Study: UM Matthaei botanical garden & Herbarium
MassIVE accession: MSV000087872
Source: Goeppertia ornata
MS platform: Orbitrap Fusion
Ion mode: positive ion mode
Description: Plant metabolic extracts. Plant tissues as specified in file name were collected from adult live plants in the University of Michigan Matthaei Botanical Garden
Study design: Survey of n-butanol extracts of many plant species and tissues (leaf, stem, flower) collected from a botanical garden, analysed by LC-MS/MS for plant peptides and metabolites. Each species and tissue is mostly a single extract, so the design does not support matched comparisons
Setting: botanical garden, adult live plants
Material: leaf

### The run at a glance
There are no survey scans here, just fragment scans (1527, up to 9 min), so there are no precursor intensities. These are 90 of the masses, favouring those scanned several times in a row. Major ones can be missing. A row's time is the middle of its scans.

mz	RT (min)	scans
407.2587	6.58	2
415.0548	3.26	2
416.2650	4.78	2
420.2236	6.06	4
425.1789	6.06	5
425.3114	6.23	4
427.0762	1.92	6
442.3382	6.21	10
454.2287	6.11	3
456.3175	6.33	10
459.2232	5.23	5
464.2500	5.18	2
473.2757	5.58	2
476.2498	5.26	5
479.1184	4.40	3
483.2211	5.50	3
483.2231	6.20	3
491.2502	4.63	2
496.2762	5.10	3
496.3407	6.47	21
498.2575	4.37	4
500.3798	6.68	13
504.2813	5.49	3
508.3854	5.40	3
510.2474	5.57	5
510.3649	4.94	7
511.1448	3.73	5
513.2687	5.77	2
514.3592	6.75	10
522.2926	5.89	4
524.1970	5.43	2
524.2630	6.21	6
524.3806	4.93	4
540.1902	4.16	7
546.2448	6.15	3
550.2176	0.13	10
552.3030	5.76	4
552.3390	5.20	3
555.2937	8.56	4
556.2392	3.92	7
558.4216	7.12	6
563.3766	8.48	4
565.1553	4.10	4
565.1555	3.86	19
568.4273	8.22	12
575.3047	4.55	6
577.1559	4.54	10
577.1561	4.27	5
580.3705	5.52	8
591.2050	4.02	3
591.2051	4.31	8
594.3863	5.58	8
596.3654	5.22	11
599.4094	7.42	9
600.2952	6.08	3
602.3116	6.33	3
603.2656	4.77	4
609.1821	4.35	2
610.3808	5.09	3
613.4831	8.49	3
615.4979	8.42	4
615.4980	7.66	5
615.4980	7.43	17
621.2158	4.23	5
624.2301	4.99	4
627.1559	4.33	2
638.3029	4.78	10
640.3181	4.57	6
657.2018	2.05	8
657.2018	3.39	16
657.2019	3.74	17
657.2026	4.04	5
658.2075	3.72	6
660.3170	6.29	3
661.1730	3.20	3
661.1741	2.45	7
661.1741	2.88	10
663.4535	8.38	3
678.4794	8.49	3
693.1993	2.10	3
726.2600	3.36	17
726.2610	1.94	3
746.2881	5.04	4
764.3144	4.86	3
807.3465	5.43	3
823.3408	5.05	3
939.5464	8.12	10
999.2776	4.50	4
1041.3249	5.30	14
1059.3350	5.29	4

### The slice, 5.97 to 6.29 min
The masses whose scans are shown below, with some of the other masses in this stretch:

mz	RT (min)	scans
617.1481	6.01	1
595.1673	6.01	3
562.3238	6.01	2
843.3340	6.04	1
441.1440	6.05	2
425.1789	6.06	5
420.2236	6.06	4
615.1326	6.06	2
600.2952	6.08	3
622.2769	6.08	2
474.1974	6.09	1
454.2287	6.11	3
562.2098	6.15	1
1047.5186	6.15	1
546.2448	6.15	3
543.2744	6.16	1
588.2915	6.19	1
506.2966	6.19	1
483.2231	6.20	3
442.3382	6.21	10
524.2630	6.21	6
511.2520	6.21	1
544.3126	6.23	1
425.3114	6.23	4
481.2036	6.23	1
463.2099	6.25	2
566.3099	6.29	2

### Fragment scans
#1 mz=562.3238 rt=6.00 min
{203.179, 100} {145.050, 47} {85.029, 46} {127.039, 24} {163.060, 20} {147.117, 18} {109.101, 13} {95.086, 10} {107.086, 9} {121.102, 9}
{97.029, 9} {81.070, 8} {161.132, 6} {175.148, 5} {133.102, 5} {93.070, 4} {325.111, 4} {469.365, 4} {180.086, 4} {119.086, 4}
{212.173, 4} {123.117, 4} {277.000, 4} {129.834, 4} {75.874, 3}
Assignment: C27H48NO11+; most likely C27H44O11 as [M+NH4]+. No structure assigned. Estimated probability 0.98.

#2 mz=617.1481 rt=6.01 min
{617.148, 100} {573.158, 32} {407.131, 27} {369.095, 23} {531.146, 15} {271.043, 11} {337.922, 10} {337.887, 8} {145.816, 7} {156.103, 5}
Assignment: Composition C27H30NaO15+; not identified further. Estimated probability 0.99.

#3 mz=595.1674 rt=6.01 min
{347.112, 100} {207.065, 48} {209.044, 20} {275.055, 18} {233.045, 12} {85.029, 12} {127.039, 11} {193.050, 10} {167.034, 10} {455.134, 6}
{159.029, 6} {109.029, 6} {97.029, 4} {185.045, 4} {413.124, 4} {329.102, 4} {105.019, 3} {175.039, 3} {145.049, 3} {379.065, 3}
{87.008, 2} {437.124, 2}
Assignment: Composition C27H31O15+; not identified further. Estimated probability 0.97.

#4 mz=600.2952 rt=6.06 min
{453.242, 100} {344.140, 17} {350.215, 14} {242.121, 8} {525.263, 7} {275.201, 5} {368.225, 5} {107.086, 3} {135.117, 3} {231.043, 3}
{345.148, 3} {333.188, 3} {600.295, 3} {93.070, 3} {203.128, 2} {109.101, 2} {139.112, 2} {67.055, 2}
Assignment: C28H46N3O9S+; most likely C28H45N3O9S as [M+H]+. No structure assigned. Another ion of the same compound would help confirm this. Estimated probability 0.81.

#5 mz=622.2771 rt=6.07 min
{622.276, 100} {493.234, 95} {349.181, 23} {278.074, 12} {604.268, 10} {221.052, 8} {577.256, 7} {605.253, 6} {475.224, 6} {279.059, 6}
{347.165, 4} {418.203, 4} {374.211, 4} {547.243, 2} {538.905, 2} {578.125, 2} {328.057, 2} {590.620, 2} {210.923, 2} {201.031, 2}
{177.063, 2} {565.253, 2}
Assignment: Comes out with scan 4, and the two masses fit one molecule, C28H45N3O9S, as [M+H]+ there and [M+Na]+ here. That would make the ion C28H45N3NaO9S+.

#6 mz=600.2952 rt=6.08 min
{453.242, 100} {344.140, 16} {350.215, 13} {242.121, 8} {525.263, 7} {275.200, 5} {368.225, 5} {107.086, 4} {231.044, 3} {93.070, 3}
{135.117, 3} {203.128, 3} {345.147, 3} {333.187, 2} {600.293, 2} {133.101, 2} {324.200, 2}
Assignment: C28H46N3O9S+; most likely C28H45N3O9S as [M+H]+. No structure assigned. Estimated probability 0.81. Class: Carboxylic acids and derivatives. Another ion of the same compound would help confirm this.

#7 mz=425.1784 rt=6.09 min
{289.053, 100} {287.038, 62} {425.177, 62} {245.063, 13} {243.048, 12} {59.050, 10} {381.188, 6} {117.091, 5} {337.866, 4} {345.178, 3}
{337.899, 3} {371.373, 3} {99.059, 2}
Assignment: C19H30NaO9+; most likely C19H30O9 as [M+Na]+. No structure assigned. Estimated probability 0.96.
Candidates for C19H30O9 [M+Na]+, with the chance of each:
- C=CC(C)(CCC=C(C)C)OC1OC(COC(=O)CC(=O)O)C(O)C(O)C1O, p=0.49
- CC(C)=CCCC(C)=CCOC1OC(COC(=O)CC(=O)O)C(O)C(O)C1O, p=0.18
- something else, p=0.33

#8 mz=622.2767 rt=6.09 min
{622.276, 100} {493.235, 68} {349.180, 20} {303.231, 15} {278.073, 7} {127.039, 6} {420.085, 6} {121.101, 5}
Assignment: Comes out with scan 4, and together they fit one molecule, C28H45N3O9S, as [M+H]+ there and [M+Na]+ here. That would make the ion C28H45N3NaO9S+.

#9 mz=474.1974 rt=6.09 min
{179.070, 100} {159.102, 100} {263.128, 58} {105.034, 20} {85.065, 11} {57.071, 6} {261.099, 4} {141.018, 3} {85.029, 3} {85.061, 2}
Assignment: Best ion formula, uncertain: C21H32NO11+. This scan alone may not settle the call. Estimated probability 0.80.

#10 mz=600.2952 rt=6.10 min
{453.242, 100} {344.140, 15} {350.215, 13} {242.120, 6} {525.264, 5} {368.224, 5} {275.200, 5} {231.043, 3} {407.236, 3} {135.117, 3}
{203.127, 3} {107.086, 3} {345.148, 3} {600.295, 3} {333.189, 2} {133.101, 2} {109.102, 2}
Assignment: C28H46N3O9S+; most likely C28H45N3O9S as [M+H]+. No structure assigned. Another ion of the same compound would help confirm this. Estimated probability 0.81.

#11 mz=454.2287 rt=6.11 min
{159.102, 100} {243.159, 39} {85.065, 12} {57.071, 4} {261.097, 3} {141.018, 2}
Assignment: C19H36NO11+; most likely C19H32O11 as [M+NH4]+. No structure assigned. Estimated probability 0.99.

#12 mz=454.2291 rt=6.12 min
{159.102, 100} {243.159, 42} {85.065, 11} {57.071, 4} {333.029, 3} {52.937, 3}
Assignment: C19H36NO11+; most likely C19H32O11 as [M+NH4]+. No structure assigned. Estimated probability 0.99.

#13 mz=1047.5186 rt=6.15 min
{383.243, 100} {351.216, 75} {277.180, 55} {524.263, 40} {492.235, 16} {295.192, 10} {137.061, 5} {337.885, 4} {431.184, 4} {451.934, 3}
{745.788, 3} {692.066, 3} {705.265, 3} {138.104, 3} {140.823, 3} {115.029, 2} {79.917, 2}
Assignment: C46H85N2O20P2+; most likely C23H42NO10P as [2M+H]+. No structure assigned. Another ion of the same compound would help confirm this. Estimated probability 0.87.

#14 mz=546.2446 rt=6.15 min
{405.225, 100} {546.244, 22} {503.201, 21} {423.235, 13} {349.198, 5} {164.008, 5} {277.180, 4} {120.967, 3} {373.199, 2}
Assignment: Elutes with scan 13, and together they fit one molecule, C23H42NO10P, as [2M+H]+ there and [M+Na]+ here. The ion is then C23H42NNaO10P+.
Candidates for C23H42NO10P [M+Na]+, with the chance of each:
- CCCCCC(O)C=CC1C(O)CC(O)C1CC=CCC(=O)OC(CO)COP(=O)(O)OCCN (in silico), p=0.20
- something else, p=0.80

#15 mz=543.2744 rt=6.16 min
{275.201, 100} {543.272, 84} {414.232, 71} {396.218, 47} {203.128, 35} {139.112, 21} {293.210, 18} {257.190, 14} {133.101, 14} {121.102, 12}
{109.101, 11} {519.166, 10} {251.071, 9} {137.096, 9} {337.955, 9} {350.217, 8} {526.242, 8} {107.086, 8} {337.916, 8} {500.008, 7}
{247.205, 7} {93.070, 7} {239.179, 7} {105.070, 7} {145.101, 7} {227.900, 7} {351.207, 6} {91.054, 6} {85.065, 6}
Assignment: Precursor loses C5H7NO3 to 414.232. Low-mass fragments fit 139.112 C9H15O+, 137.096 C9H13O+, 133.101 C10H13+, 121.102 C9H13+, 109.101 C8H13+. No formula scored well. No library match.

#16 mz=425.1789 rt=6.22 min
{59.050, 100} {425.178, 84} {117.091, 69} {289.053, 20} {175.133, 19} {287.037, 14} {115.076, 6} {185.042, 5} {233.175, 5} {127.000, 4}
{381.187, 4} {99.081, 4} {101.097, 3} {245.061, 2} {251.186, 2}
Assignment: C19H30NaO9+; most likely C19H30O9 as [M+Na]+. No structure assigned. Estimated probability 0.95.
Candidates for C19H30O9 [M+Na]+, with the chance of each:
- C=CC(C)(CCC=C(C)C)OC1OC(COC(=O)CC(=O)O)C(O)C(O)C1O, p=0.41
- CC(C)=CCCC(C)=CCOC1OC(COC(=O)CC(=O)O)C(O)C(O)C1O, p=0.19
- something else, p=0.40

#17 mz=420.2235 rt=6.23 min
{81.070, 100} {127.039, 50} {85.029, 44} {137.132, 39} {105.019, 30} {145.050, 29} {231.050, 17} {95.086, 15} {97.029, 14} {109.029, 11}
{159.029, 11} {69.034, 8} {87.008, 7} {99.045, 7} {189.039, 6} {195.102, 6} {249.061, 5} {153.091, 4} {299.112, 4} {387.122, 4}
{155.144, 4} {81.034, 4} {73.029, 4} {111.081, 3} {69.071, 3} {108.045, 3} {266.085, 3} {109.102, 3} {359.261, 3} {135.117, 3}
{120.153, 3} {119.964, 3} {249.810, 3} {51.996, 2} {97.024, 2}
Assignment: Comes out with scan 7, and together they fit one molecule, C19H30O9, as [M+Na]+ there and [M+NH4]+ here. So this ion is probably C19H34NO9+.
Candidates for C19H30O9 [M+NH4]+, with the chance of each:
- CC(C)=CCCC(C)=CCOC1OC(COC(=O)CC(=O)O)C(O)C(O)C1O, p=0.19
- C=CC(C)(CCC=C(C)C)OC1OC(COC(=O)CC(=O)O)C(O)C(O)C1O, p=0.16
- something else, p=0.65

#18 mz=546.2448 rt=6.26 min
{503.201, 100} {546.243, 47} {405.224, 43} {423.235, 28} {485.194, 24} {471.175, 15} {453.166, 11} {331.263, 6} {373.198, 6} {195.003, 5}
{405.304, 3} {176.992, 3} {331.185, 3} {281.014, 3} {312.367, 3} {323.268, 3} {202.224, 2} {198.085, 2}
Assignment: Comes out with scan 13, and together they fit one molecule, C23H42NO10P, as [2M+H]+ there and [M+Na]+ here. So this ion is probably C23H42NNaO10P+.
Candidates for C23H42NO10P [M+Na]+, with the chance of each:
- CCCCCC(O)C=CC1C(O)CC(O)C1CC=CCC(=O)OC(CO)COP(=O)(O)OCCN (in silico), p=0.12
- something else, p=0.88

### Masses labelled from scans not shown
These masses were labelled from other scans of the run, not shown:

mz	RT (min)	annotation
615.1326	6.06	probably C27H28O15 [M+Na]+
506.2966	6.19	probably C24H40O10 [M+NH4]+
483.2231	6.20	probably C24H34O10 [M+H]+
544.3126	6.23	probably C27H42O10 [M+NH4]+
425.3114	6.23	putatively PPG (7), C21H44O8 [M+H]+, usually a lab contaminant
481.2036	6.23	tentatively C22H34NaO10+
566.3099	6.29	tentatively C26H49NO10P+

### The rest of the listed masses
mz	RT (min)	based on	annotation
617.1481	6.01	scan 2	C27H30NaO15+
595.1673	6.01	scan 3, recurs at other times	C27H31O15+ (perhaps background, or a peak's tail)
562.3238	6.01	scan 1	probably C27H44O11 [M+NH4]+
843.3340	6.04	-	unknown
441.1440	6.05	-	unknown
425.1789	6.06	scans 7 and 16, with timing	probably [M+Na]+ of the molecule that gives 420.2236 (C19H30O9)
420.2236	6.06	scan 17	probably C19H30O9 [M+NH4]+
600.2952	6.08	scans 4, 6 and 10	probably C28H45N3O9S [M+H]+
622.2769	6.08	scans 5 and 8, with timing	probably [M+Na]+ of the molecule that gives 600.2952 (C28H45N3O9S)
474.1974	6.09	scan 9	tentatively C21H32NO11+
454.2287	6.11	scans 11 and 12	probably C19H32O11 [M+NH4]+
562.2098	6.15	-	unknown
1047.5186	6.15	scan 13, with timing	probably [2M+H]+ of the molecule that gives 546.2448 (C23H42NO10P)
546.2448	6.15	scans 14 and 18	probably C23H42NO10P [M+Na]+
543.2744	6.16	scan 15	unknown
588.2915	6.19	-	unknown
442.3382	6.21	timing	probably [M+NH4]+ of the molecule that gives 425.3114 (putatively PPG (7)), usually a lab contaminant
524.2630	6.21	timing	probably [M+H]+ of the molecule that gives 546.2448 (C23H42NO10P)
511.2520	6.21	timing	probably [M+Na]+ of the molecule that gives 506.2966 (C24H40O10)
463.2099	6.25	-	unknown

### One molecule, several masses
- At 6.06 min, 2 masses probably come from one molecule, C19H30O9: 420.2236 [M+NH4]+ and 425.1789 [M+Na]+.
- At 6.08 min, 2 masses probably come from one molecule, C28H45N3O9S: 600.2952 [M+H]+ and 622.2769 [M+Na]+.
- At 6.15 min, 3 masses probably come from one molecule, C23H42NO10P: 546.2448 [M+Na]+, 524.2630 [M+H]+ and 1047.5186 [2M+H]+.
- At 6.19 min, 2 masses probably come from one molecule, C24H40O10: 506.2966 [M+NH4]+ and 511.2520 [M+Na]+.
- At 6.23 min, 2 masses probably come from one molecule, putatively PPG (7) (C21H44O8), usually a lab contaminant: 425.3114 [M+H]+ and 442.3382 [M+NH4]+.